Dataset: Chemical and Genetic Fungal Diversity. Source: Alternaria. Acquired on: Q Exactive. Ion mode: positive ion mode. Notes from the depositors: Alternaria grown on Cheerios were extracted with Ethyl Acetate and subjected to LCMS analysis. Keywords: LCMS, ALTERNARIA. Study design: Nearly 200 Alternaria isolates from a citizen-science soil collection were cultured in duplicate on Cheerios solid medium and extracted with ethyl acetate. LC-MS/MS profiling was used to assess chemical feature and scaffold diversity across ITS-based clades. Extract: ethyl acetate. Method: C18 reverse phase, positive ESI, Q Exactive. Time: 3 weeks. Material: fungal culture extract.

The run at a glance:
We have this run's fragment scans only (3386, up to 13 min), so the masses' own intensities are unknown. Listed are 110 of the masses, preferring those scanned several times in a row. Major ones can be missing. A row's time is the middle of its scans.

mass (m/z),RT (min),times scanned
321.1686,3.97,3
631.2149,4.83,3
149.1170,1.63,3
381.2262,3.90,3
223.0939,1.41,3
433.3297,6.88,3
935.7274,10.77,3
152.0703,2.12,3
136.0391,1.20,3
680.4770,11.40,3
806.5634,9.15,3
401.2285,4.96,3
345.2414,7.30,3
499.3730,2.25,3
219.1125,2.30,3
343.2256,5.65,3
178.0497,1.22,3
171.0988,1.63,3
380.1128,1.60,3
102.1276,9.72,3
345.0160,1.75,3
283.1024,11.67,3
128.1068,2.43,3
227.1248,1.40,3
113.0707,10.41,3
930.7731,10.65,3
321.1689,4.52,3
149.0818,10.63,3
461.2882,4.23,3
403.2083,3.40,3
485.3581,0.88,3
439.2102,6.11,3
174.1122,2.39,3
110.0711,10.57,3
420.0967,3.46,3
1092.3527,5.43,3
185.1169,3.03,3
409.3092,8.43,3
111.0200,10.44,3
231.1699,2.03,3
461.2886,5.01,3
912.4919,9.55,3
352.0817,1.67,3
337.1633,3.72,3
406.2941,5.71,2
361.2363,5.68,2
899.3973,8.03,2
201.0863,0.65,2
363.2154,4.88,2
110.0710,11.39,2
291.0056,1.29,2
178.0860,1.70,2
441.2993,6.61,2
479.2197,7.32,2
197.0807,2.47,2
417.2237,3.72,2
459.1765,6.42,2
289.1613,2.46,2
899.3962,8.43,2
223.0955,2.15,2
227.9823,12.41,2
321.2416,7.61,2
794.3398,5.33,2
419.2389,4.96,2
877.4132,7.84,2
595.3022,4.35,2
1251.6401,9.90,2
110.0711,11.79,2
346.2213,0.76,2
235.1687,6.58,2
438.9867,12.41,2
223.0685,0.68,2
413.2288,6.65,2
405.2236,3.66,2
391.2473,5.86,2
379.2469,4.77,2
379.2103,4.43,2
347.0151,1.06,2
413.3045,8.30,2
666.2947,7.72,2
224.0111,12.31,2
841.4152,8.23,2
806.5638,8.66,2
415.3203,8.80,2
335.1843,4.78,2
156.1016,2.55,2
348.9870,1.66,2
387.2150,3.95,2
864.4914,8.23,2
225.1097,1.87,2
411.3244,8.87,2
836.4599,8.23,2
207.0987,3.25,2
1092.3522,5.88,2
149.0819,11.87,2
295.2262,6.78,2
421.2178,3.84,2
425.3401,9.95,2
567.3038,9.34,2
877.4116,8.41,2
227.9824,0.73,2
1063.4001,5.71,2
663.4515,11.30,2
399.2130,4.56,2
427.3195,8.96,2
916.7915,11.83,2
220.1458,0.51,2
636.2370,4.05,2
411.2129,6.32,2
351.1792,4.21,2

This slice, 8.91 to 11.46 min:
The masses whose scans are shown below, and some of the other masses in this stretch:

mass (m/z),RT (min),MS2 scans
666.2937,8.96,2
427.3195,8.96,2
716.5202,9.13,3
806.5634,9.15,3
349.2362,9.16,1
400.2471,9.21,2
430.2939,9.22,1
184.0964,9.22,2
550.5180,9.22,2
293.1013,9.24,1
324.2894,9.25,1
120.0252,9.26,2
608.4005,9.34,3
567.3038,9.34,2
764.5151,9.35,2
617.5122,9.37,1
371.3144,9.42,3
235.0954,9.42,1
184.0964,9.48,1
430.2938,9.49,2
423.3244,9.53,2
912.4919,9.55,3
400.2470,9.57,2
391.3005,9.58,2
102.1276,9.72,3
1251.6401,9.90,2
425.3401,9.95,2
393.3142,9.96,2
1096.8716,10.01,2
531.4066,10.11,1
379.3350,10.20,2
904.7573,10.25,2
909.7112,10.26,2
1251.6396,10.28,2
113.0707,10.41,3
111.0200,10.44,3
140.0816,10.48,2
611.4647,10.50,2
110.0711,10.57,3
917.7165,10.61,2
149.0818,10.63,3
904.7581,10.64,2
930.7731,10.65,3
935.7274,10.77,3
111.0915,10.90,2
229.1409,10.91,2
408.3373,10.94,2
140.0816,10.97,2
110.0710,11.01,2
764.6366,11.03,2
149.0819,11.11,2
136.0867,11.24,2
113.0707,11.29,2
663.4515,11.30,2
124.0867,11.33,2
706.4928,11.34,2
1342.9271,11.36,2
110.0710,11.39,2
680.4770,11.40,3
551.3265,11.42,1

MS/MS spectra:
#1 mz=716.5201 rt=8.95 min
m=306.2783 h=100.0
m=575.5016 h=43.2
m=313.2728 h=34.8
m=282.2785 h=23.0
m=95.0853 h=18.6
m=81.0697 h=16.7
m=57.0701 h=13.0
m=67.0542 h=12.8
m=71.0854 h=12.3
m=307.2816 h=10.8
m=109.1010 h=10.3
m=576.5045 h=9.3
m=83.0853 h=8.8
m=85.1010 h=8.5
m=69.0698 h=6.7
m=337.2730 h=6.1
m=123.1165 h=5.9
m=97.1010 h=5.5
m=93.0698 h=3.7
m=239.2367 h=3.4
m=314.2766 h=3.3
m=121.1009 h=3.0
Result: Level 3: PE 34:2 | C39H74NO8P | [M+H]+.
Fragment ions:
575.5016 C37H67O4+ loss of C2H8NO4P
337.2730 C21H37O3+
313.2728 C19H37O3+
306.2783 C20H36NO+
282.2785 C18H36NO+
123.1165 C9H15+
109.1010 C8H13+
97.1010 C7H13+
95.0853 C7H11+
85.1010 C6H13+
83.0853 C6H11+
81.0697 C6H9+
71.0854 C5H11+
69.0698 C5H9+
67.0542 C5H7+
57.0701 C4H9+

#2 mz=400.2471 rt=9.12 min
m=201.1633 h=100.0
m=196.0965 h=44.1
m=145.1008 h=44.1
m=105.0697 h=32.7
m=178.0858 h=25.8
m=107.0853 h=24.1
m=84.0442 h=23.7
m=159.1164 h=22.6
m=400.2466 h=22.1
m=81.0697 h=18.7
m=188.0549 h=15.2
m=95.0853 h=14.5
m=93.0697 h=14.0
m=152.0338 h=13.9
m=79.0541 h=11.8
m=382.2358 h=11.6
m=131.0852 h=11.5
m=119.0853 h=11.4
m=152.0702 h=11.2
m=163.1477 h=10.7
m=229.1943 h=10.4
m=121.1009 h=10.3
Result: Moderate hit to Altersetin, CC=CC=CC1C=CC2CC(C)CCC2C1(C)C(O)=C1C(=O)C(C(C)O)N=C1O; C24H33NO4 as [M+H]+. The formula is firmer than the structure. The isomer CC=CC=CC1C=CC2CC(C)CCC2C1(C)C(=O)c1c(O)[nH]c(C(C)O)c1O fits about as well.
Fragment ions:
400.2466 precursor
382.2358 C24H32NO3+ loss of H2O
201.1633 C15H21+ loss of C9H13NO4
196.0965 C10H14NO3+
178.0858 C10H12NO2+
163.1477 C12H19+
159.1164 C12H15+
152.0702 C8H10NO2+
152.0338 C7H6NO3+
145.1008 C11H13+
131.0852 C10H11+
121.1009 C9H13+
119.0853 C9H11+
107.0853 C8H11+
105.0697 C8H9+
95.0853 C7H11+
93.0697 C7H9+
84.0442 C4H6NO+
81.0697 C6H9+
79.0541 C6H7+

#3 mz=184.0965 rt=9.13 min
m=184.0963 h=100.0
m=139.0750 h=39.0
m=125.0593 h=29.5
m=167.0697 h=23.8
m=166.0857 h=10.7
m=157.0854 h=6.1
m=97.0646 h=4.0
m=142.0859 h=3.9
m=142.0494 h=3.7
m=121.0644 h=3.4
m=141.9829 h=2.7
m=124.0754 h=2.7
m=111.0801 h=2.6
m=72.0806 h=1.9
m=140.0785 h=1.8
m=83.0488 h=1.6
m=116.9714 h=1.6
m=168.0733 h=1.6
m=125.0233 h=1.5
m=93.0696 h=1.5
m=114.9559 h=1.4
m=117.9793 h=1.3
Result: C9H14NO3+; most likely C9H13NO3 as [M+H]+. No structure assigned. Confidence 0.92.
Possible structures for C9H13NO3 [M+H]+ (probability):
3-Aipta, CC(=O)C1=C(O)C(C(C)C)NC1=O: 15%
none of these: 85%
Fragment ions:
184.0963 precursor
167.0697 C9H11O3+ loss of NH3
166.0857 C9H12NO2+ loss of H2O
157.0854 C8H13O3+ loss of HCN
142.0859 C7H12NO2+ loss of C2H2O
142.0494 C6H8NO3+ loss of C3H6
139.0750 C8H11O2+ loss of CH3NO
125.0593 C7H9O2+ loss of C2H5NO
124.0754 C7H10NO+ loss of C2H4O2
121.0644 C8H9O+ loss of CH5NO2
111.0801 C7H11O+ loss of C2H3NO2
97.0646 C6H9O+ loss of C3H5NO2
83.0488 C5H7O+ loss of C4H7NO2
72.0806 C4H10N+ loss of C5H4O3

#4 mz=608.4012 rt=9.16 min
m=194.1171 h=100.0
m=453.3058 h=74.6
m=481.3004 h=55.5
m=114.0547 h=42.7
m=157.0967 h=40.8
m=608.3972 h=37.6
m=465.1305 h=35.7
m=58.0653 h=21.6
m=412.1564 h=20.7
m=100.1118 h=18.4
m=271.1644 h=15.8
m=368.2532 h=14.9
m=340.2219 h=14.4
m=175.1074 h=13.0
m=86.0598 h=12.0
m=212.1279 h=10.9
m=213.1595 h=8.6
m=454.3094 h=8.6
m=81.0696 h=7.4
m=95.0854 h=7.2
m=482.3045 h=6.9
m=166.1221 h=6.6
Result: C31H54N5O7+; most likely C31H53N5O7 as [M+H]+. No structure assigned. Confidence 0.98. Class: Peptidomimetics.
Possible structures for C31H53N5O7 [M+H]+ (probability):
CCC(C)C1NC(=O)C2CCCN2C(=O)C(C(C)CC)OC(=O)CCNC(=O)C(C)N(C)C(=O)C(C(C)CC)N(C)C1=O: 7%
CCC(C)C1N=C(O)C2CCCN2C(=O)C(CC(C)C)OC(=O)CCN=C(O)C(C)N(C)C(=O)C(C(C)CC)N(C)C1=O: 6%
none of these: 87%
Fragment ions:
608.3972 precursor
481.3004 C24H41N4O6+ loss of C7H13NO
453.3058 C23H41N4O5+ loss of C8H13NO2
368.2532 C19H34N3O4+
340.2219 C17H30N3O4+
271.1644 C13H23N2O4+
213.1595 C11H21N2O2+
212.1279 C11H18NO3+
194.1171 C11H16NO2+
175.1074 C7H15N2O3+
166.1221 C10H16NO+
157.0967 C7H13N2O2+
114.0547 C5H8NO2+
100.1118 C6H14N+
95.0854 C7H11+
86.0598 C4H8NO+
81.0696 C6H9+
58.0653 C3H8N+

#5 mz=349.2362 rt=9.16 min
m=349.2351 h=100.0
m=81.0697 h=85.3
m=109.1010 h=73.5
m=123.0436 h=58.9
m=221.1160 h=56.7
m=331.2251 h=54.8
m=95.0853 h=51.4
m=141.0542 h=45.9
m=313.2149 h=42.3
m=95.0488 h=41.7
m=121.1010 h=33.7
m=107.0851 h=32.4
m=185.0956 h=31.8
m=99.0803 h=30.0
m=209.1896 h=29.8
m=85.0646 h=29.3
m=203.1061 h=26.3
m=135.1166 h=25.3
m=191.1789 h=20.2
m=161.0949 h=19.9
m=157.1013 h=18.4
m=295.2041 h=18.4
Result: Ion formula C21H33O4+; adduct and structure open. Confidence 1.00.
Fragment ions:
349.2351 precursor
331.2251 C21H31O3+ loss of H2O
313.2149 C21H29O2+ loss of 2 H2O
295.2041 C21H27O+ loss of 3 H2O
221.1160 C13H17O3+ loss of C8H16O
209.1896 C14H25O+ loss of C7H8O3
203.1061 C13H15O2+ loss of C8H18O2
191.1789 C14H23+ loss of C7H10O4
185.0956 C13H13O+
161.0949 C11H13O+ loss of C10H20O3
157.1013 C12H13+ loss of C9H20O4
141.0542 C7H9O3+
135.1166 C10H15+
123.0436 C7H7O2+
121.1010 C9H13+
109.1010 C8H13+
107.0851 C8H11+
99.0803 C6H11O+
95.0853 C7H11+
95.0488 C6H7O+
85.0646 C5H9O+
81.0697 C6H9+

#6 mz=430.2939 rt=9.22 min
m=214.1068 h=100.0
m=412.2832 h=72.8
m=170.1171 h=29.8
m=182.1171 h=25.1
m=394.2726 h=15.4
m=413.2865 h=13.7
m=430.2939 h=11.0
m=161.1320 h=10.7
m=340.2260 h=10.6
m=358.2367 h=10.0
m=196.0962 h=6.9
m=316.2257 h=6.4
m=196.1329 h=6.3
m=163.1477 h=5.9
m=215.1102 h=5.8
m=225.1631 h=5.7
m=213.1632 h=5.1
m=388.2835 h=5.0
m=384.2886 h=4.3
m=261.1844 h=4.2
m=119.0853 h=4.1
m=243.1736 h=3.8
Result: Level 2: C26H39NO4 | [M+H]+ | CCC(C)c1c(O)c(C(=O)C2C3C(C)CC(C)CC3C=CC2C2(C)OC2C)c(O)n1C.
Fragment ions:
430.2939 precursor
412.2832 C26H38NO3+ loss of H2O
394.2726 C26H36NO2+ loss of 2 H2O
388.2835 C24H38NO3+ loss of C2H2O
384.2886 C25H38NO2+ loss of CH2O2
358.2367 C22H32NO3+ from *C1C=CC2CC(C)CC(C)C2C1C(=O)c1c(O)c(C(C)CC)n(C)c1O
340.2260 C22H30NO2+ loss of C4H10O2
316.2257 C20H30NO2+ loss of C6H10O2
261.1844 C17H25O2+ from *C(=O)C1C2C(C)CC(C)CC2C=CC1C1(C)OC1C
243.1736 C17H23O+ loss of C9H17NO3
225.1631 C17H21+
214.1068 C10H16NO4+
213.1632 C16H21+
196.1329 C11H18NO2+
196.0962 C10H14NO3+ from *C(=O)c1c(O)c(C(C)CC)n(C)c1O
182.1171 C10H16NO2+
170.1171 C9H16NO2+ from *c1c(O)c(C(C)CC)n(C)c1O
163.1477 C12H19+
161.1320 C12H17+
119.0853 C9H11+

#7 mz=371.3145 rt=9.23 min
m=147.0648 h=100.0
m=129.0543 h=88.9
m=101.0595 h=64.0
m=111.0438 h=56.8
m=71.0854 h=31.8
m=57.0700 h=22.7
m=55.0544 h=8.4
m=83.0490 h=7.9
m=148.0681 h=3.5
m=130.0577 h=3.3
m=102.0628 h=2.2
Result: Neutral formula C22H42O4 ([M+H]+); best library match Di(2-ethylhexyl) adipate, SMILES CCCCC(CC)COC(=O)CCCCC(=O)OCC(CC)CCCC.
Fragment ions:
147.0648 C6H11O4+
129.0543 C6H9O3+
111.0438 C6H7O2+
101.0595 C5H9O2+
83.0490 C5H7O+
71.0854 C5H11+
57.0700 C4H9+ from *CCCC
55.0544 C4H7+

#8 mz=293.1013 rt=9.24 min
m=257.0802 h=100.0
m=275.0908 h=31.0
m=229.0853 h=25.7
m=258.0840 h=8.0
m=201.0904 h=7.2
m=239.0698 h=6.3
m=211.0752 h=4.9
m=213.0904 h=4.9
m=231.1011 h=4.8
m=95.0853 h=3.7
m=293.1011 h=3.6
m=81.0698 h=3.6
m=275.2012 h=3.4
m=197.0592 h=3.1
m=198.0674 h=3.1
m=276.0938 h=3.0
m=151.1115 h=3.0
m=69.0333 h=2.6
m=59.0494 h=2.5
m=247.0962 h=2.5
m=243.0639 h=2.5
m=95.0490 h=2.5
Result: Level 3: C15H16O6 | [M+H]+ | Altenuene or isomer | c1(O)cc(OC)cc2c1C(=O)OC1(C)CC(O)C(O)C=C21.
Fragment ions:
293.1011 precursor
275.0908 C15H15O5+ loss of H2O
257.0802 C15H13O4+ loss of 2 H2O
239.0698 C15H11O3+ loss of 3 H2O
231.1011 C14H15O3+ loss of CH2O3
229.0853 C14H13O3+ loss of CH2O2 + H2O
213.0904 C14H13O2+ loss of CH4O4
211.0752 C14H11O2+
201.0904 C13H13O2+ loss of C2H4O4
197.0592 C13H9O2+
69.0333 C4H5O+

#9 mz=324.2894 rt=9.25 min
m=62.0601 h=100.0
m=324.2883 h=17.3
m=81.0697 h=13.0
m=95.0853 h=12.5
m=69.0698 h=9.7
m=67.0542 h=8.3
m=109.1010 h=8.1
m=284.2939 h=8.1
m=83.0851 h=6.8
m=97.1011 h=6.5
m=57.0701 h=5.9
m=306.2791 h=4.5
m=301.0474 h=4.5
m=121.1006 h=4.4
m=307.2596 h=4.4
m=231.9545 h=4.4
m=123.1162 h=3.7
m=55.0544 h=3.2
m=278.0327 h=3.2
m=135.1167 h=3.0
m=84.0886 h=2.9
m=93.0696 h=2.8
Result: [M+H]+ of NAE 18:2, C20H37NO2. Confidence 0.96.
Fragment ions:
324.2883 precursor
306.2791 C20H36NO+ loss of H2O
121.1006 C9H13+
109.1010 C8H13+
97.1011 C7H13+
95.0853 C7H11+
83.0851 C6H11+
81.0697 C6H9+
69.0698 C5H9+
67.0542 C5H7+
62.0601 C2H8NO+
57.0701 C4H9+

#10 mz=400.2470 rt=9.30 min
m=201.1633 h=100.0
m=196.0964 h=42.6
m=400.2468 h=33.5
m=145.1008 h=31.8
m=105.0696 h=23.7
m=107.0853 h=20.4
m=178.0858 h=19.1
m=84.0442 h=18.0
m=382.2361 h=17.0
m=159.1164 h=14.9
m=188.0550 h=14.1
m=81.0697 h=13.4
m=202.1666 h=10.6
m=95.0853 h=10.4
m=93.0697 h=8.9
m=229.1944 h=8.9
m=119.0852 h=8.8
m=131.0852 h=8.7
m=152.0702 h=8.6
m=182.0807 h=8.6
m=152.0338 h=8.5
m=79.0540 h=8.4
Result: [M+H]+, C24H33NO4, C1(C)CCC2C(C=CC(C=CC=CC)C2(C)C(O)=C2C(=O)C(C(C)O)N=C2O)C1, Altersetin [level 2] The spectrum does not separate it from CC=CC=CC1C=CC2CC(C)CCC2C1(C)C(=O)c1c(O)[nH]c(C(C)O)c1O.
Fragment ions:
400.2468 precursor
382.2361 C24H32NO3+ loss of H2O
201.1633 C15H21+ loss of C9H13NO4
196.0964 C10H14NO3+
182.0807 C9H12NO3+
178.0858 C10H12NO2+
159.1164 C12H15+
152.0702 C8H10NO2+
152.0338 C7H6NO3+
145.1008 C11H13+
131.0852 C10H11+
119.0852 C9H11+
107.0853 C8H11+
105.0696 C8H9+
95.0853 C7H11+
93.0697 C7H9+
84.0442 C4H6NO+
81.0697 C6H9+
79.0540 C6H7+

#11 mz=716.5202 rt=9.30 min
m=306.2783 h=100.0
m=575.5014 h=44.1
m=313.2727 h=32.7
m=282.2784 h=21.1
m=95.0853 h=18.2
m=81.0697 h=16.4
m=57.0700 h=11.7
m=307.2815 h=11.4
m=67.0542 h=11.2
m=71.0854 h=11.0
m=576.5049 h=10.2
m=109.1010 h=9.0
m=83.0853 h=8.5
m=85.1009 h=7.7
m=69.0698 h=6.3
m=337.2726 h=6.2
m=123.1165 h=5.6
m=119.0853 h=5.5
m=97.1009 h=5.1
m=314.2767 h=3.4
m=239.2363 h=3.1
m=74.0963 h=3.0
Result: [M+H]+ of PE 34:2, C39H74NO8P (rule-based lipid annotation).
Fragment ions:
575.5014 C37H67O4+ loss of C2H8NO4P
337.2726 C21H37O3+
313.2727 C19H37O3+
306.2783 C20H36NO+
282.2784 C18H36NO+
123.1165 C9H15+
119.0853 C9H11+
109.1010 C8H13+
97.1009 C7H13+
95.0853 C7H11+
85.1009 C6H13+
83.0853 C6H11+
81.0697 C6H9+
71.0854 C5H11+
69.0698 C5H9+
67.0542 C5H7+
57.0700 C4H9+

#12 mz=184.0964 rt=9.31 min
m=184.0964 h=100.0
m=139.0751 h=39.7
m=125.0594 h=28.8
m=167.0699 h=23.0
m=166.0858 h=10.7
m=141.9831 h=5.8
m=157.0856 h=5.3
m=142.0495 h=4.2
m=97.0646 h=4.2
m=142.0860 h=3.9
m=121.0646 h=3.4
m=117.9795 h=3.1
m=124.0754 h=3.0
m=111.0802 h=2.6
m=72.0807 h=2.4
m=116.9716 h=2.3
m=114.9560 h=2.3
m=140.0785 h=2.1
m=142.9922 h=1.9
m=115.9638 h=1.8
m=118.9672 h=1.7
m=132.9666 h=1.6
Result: C9H14NO3+; most likely C9H13NO3 as [M+H]+. No structure assigned. Confidence 0.91.
Possible structures for C9H13NO3 [M+H]+ (probability):
3-Aipta, CC(=O)C1=C(O)C(C(C)C)NC1=O: 15%
none of these: 85%
Fragment ions:
184.0964 precursor
167.0699 C9H11O3+ loss of NH3
166.0858 C9H12NO2+ loss of H2O
157.0856 C8H13O3+ loss of HCN
142.0860 C7H12NO2+ loss of C2H2O
142.0495 C6H8NO3+ loss of C3H6
139.0751 C8H11O2+ loss of CH3NO
125.0594 C7H9O2+ loss of C2H5NO
124.0754 C7H10NO+ loss of C2H4O2
121.0646 C8H9O+ loss of CH5NO2
111.0802 C7H11O+ loss of C2H3NO2
97.0646 C6H9O+ loss of C3H5NO2
72.0807 C4H10N+ loss of C5H4O3

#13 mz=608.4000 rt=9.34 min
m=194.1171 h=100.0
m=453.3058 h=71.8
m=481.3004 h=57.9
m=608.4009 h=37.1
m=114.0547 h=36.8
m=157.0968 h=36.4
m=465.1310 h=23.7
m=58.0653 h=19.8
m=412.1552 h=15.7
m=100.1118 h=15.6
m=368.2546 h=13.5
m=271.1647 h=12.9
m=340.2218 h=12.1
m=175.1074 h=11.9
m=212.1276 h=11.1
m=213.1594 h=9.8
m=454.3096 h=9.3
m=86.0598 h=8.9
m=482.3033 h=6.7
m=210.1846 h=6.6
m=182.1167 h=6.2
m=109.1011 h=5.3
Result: C31H54N5O7+; most likely C31H53N5O7 as [M+H]+. No structure assigned. Confidence 0.98.
Possible structures for C31H53N5O7 [M+H]+ (probability):
CCC(C)C1NC(=O)C2CCCN2C(=O)C(C(C)CC)OC(=O)CCNC(=O)C(C)N(C)C(=O)C(C(C)CC)N(C)C1=O: 7%
CCC(C)C1N=C(O)C2CCCN2C(=O)C(CC(C)C)OC(=O)CCN=C(O)C(C)N(C)C(=O)C(C(C)CC)N(C)C1=O: 6%
none of these: 87%
Fragment ions:
608.4009 precursor
481.3004 C24H41N4O6+ loss of C7H13NO
453.3058 C23H41N4O5+ loss of C8H13NO2
340.2218 C17H30N3O4+
271.1647 C13H23N2O4+
213.1594 C11H21N2O2+
212.1276 C11H18NO3+
210.1846 C13H24NO+
194.1171 C11H16NO2+
182.1167 C10H16NO2+
175.1074 C7H15N2O3+
157.0968 C7H13N2O2+
114.0547 C5H8NO2+
109.1011 C8H13+
100.1118 C6H14N+
86.0598 C4H8NO+
58.0653 C3H8N+

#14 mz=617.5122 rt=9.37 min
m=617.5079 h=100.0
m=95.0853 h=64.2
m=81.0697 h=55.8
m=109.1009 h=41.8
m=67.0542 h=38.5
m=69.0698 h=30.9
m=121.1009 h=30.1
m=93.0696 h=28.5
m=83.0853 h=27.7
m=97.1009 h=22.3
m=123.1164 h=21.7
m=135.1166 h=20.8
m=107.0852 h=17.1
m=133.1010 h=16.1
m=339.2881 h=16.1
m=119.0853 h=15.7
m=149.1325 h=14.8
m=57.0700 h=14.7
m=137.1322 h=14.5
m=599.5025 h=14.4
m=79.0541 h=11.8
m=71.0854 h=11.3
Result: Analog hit: DG 36:2 | [M+H]+ | delta -4.0313 | -H4. Likely C39H68O5, observed as [M+H]+. Probably four fewer hydrogens (two more double bonds or rings); the site is not known. The formula is firmer than the structure.
Fragment ions:
617.5079 precursor
149.1325 C11H17+
137.1322 C10H17+
135.1166 C10H15+
133.1010 C10H13+
123.1164 C9H15+
121.1009 C9H13+
119.0853 C9H11+
109.1009 C8H13+
107.0852 C8H11+
97.1009 C7H13+
95.0853 C7H11+
93.0696 C7H9+
83.0853 C6H11+
81.0697 C6H9+
79.0541 C6H7+
71.0854 C5H11+
69.0698 C5H9+
67.0542 C5H7+
57.0700 C4H9+

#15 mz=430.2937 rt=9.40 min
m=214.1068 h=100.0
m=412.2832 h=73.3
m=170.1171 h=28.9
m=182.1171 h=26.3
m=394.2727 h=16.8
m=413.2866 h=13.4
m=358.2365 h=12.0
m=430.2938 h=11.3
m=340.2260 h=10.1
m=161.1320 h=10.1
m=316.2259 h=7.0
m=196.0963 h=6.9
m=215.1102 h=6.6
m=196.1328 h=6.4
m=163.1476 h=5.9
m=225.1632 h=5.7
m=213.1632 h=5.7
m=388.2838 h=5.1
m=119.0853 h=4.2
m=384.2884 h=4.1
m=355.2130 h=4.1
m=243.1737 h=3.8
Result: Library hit: CCC(C)c1c(O)c(C(=O)C2C3C(C)CC(C)CC3C=CC2C2(C)OC2C)c(O)n1C; C26H39NO4; [M+H]+.
Fragment ions:
430.2938 precursor
412.2832 C26H38NO3+ loss of H2O
394.2727 C26H36NO2+ loss of 2 H2O
388.2838 C24H38NO3+ loss of C2H2O
384.2884 C25H38NO2+ loss of CH2O2
358.2365 C22H32NO3+ from *C1C=CC2CC(C)CC(C)C2C1C(=O)c1c(O)c(C(C)CC)n(C)c1O
340.2260 C22H30NO2+ loss of C4H10O2
316.2259 C20H30NO2+ loss of C6H10O2
243.1737 C17H23O+ loss of C9H17NO3
225.1632 C17H21+
214.1068 C10H16NO4+
213.1632 C16H21+
196.1328 C11H18NO2+
196.0963 C10H14NO3+ from *C(=O)c1c(O)c(C(C)CC)n(C)c1O
182.1171 C10H16NO2+
170.1171 C9H16NO2+ from *c1c(O)c(C(C)CC)n(C)c1O
163.1476 C12H19+
161.1320 C12H17+
119.0853 C9H11+

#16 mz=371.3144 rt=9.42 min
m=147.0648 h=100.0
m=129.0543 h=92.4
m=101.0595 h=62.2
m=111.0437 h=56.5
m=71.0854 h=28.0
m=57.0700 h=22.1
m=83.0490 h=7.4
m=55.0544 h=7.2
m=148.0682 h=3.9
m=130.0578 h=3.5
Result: [M+H]+ of Di(2-ethylhexyl) adipate (C22H42O4); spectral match. CCCCC(CC)COC(=O)CCCCC(=O)OCC(CC)CCCC.
Fragment ions:
147.0648 C6H11O4+
129.0543 C6H9O3+
111.0437 C6H7O2+
101.0595 C5H9O2+
83.0490 C5H7O+
71.0854 C5H11+
57.0700 C4H9+ from *CCCC
55.0544 C4H7+

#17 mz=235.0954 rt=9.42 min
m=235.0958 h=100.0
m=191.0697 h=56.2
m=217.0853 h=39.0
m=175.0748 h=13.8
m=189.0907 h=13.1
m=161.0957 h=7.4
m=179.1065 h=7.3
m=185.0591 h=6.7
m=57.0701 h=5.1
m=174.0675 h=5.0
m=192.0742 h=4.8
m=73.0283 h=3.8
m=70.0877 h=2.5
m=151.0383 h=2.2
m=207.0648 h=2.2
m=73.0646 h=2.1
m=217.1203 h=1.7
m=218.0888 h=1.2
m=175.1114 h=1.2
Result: Ion formula C13H15O4+; adduct and structure open. Confidence 1.00.
Fragment ions:
235.0958 precursor
217.0853 C13H13O3+ loss of H2O
191.0697 C11H11O3+ loss of C2H4O
189.0907 C12H13O2+ loss of CH2O2
185.0591 C12H9O2+
179.1065 C11H15O2+ loss of C2O2
175.0748 C11H11O2+ loss of C2H4O2
161.0957 C11H13O+ loss of C2H2O3
73.0283 C3H5O2+ loss of C10H10O2
57.0701 C4H9+ loss of C9H6O4

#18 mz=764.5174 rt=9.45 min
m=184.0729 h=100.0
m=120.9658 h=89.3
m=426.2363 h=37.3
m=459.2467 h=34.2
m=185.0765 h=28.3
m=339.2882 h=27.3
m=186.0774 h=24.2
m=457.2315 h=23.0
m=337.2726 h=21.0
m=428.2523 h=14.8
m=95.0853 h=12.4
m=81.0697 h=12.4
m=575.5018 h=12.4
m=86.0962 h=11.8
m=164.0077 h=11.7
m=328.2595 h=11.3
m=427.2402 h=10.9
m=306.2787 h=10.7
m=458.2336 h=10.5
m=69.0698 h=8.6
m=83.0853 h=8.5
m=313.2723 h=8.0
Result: Ion formula C41H76NNaO8P+; adduct and structure open. This ion alone may not settle the call. Confidence 0.95.
Fragment ions:
459.2467 C21H41NaO7P+
457.2315 C21H39NaO7P+
428.2523 C20H40NNaO5P+
426.2363 C20H38NNaO5P+
339.2882 C21H39O3+
337.2726 C21H37O3+
328.2595 C20H35NNaO+
313.2723 C19H37O3+
306.2787 C20H36NO+
164.0077 C2H8NNaO4P+
95.0853 C7H11+
86.0962 C5H12N+
83.0853 C6H11+
81.0697 C6H9+
69.0698 C5H9+

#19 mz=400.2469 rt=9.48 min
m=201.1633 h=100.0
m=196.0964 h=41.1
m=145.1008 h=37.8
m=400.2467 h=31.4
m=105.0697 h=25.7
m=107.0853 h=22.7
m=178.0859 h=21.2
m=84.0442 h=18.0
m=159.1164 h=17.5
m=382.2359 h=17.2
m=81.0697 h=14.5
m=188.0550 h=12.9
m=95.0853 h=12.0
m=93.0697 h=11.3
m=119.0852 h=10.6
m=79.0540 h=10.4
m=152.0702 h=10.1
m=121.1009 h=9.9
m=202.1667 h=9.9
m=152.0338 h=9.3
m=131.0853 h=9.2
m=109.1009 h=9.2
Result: C24H33NO4, [M+H]+: Altersetin or an isomer (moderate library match). CC=CC=CC1C=CC2CC(C)CCC2C1(C)C(O)=C1C(=O)C(C(C)O)N=C1O The spectrum does not separate it from CC=CC=CC1C=CC2CC(C)CCC2C1(C)C(=O)c1c(O)[nH]c(C(C)O)c1O.
Fragment ions:
400.2467 precursor
382.2359 C24H32NO3+ loss of H2O
201.1633 C15H21+ loss of C9H13NO4
196.0964 C10H14NO3+
178.0859 C10H12NO2+
159.1164 C12H15+
152.0702 C8H10NO2+
152.0338 C7H6NO3+
145.1008 C11H13+
131.0853 C10H11+
121.1009 C9H13+
119.0852 C9H11+
109.1009 C8H13+
107.0853 C8H11+
105.0697 C8H9+
95.0853 C7H11+
93.0697 C7H9+
84.0442 C4H6NO+
81.0697 C6H9+
79.0540 C6H7+

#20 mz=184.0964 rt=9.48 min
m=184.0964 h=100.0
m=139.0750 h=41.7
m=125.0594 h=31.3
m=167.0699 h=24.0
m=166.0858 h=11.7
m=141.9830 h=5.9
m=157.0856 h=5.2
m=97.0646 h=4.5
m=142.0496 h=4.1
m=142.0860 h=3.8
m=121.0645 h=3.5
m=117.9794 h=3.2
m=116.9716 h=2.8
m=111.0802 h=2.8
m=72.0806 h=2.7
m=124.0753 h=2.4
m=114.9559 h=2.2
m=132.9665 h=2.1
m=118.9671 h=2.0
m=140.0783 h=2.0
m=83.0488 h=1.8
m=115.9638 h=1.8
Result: C9H14NO3+; most likely C9H13NO3 as [M+H]+. No structure assigned. Confidence 0.91.
Possible structures for C9H13NO3 [M+H]+ (probability):
3-Aipta, CC(=O)C1=C(O)C(C(C)C)NC1=O: 15%
none of these: 85%
Fragment ions:
184.0964 precursor
167.0699 C9H11O3+ loss of NH3
166.0858 C9H12NO2+ loss of H2O
157.0856 C8H13O3+ loss of HCN
142.0860 C7H12NO2+ loss of C2H2O
142.0496 C6H8NO3+ loss of C3H6
139.0750 C8H11O2+ loss of CH3NO
125.0594 C7H9O2+ loss of C2H5NO
124.0753 C7H10NO+ loss of C2H4O2
121.0645 C8H9O+ loss of CH5NO2
111.0802 C7H11O+ loss of C2H3NO2
97.0646 C6H9O+ loss of C3H5NO2
83.0488 C5H7O+ loss of C4H7NO2
72.0806 C4H10N+ loss of C5H4O3

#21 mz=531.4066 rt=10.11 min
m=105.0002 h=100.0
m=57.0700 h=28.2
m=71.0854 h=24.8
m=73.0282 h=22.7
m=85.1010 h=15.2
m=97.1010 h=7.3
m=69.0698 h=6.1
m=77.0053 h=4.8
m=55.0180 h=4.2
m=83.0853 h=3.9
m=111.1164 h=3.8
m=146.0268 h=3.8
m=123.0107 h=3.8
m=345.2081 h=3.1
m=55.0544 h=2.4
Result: Ion formula C30H59O5S+; adduct and structure open. Confidence 1.00.
Fragment ions:
105.0002 C3H5O2S+
97.1010 C7H13+
85.1010 C6H13+
77.0053 C2H5OS+
73.0282 C3H5O2+
71.0854 C5H11+
69.0698 C5H9+
57.0700 C4H9+
55.0180 C3H3O+

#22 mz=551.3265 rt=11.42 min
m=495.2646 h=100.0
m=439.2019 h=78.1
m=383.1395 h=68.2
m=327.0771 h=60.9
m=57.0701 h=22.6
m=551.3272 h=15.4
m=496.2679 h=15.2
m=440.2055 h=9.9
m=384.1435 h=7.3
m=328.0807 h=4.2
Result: Ion formula C34H48O4P+; adduct and structure open. Confidence 0.99.
Fragment ions:
551.3272 precursor
495.2646 C30H40O4P+ loss of C4H8
439.2019 C26H32O4P+ loss of C8H16
383.1395 C22H24O4P+ loss of C12H24
327.0771 C18H16O4P+
57.0701 C4H9+

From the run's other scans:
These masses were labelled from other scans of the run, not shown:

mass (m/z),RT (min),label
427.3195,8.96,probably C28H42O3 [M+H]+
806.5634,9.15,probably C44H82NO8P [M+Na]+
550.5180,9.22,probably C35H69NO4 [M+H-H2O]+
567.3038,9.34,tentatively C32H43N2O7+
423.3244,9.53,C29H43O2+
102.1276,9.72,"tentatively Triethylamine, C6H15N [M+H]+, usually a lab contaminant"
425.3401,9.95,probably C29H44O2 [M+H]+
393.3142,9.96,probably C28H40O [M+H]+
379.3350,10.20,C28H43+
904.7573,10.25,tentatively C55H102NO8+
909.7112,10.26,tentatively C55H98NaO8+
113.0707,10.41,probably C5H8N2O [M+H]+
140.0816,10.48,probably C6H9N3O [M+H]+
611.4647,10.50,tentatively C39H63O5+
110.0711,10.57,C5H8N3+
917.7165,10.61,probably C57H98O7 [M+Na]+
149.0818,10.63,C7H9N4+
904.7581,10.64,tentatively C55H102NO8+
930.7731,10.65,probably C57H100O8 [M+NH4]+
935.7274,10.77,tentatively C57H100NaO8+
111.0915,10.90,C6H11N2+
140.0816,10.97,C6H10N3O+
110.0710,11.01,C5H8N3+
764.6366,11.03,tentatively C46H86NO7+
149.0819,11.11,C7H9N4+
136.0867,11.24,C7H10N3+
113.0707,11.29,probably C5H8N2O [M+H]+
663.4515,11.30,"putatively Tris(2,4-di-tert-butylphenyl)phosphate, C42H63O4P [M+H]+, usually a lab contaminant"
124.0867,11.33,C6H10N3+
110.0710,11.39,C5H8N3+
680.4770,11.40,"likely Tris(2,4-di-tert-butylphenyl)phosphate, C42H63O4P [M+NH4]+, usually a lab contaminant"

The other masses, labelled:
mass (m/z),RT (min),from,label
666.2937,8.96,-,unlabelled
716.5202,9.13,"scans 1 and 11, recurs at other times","PE 34:2, C39H74NO8P [M+H]+ (perhaps background, or a peak's tail)"
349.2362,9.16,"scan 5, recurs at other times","C21H33O4+ (perhaps background, or a peak's tail)"
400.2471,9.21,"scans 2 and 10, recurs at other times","putatively Altersetin or an isomer, C24H33NO4 [M+H]+ (perhaps background, or a peak's tail)"
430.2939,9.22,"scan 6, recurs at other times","putatively CCC(C)c1c(O)c(C(=O)C2C3C(C)CC(C)CC3C=CC2C2(C)OC2C)c(O)n1C, C26H39NO4 [M+H]+ (perhaps background, or a peak's tail)"
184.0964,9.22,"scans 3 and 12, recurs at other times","probably C9H13NO3 [M+H]+ (perhaps background, or a peak's tail)"
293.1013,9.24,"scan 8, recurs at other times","tentatively Altenuene or an isomer, C15H16O6 [M+H]+ (perhaps background, or a peak's tail)"
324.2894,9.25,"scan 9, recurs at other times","NAE 18:2, C20H37NO2 [M+H]+ (perhaps background, or a peak's tail)"
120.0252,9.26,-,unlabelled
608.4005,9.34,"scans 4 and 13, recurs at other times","probably C31H53N5O7 [M+H]+ (perhaps background, or a peak's tail)"
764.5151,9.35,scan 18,probably C41H76NNaO8P+
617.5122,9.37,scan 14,probably C39H68O5 [M+H]+
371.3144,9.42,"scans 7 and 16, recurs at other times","putatively Di(2-ethylhexyl) adipate, C22H42O4 [M+H]+, usually a lab contaminant (perhaps background, or a peak's tail)"
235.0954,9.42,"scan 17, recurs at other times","C13H15O4+ (perhaps background, or a peak's tail)"
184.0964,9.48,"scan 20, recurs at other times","probably C9H13NO3 [M+H]+ (perhaps background, or a peak's tail)"
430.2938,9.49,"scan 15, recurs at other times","putatively CCC(C)c1c(O)c(C(=O)C2C3C(C)CC(C)CC3C=CC2C2(C)OC2C)c(O)n1C, C26H39NO4 [M+H]+ (perhaps background, or a peak's tail)"
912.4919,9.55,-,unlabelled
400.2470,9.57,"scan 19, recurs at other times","tentatively Altersetin or an isomer, C24H33NO4 [M+H]+ (perhaps background, or a peak's tail)"
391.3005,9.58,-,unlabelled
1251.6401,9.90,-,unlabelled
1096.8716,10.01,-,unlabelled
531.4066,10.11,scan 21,C30H59O5S+
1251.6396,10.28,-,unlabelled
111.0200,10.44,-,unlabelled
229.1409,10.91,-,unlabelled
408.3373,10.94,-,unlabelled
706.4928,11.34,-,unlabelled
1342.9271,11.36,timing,"probably [2M+NH4]+ of the molecule that gives 663.4515 (putatively Tris(2,4-di-tert-butylphenyl)phosphate), usually a lab contaminant"
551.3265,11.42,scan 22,C34H48O4P+

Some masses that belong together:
- At 11.30 min, 2 masses probably come from one molecule, putatively Tris(2,4-di-tert-butylphenyl)phosphate (C42H63O4P), usually a lab contaminant: 663.4515 [M+H]+ and 1342.9271 [2M+NH4]+.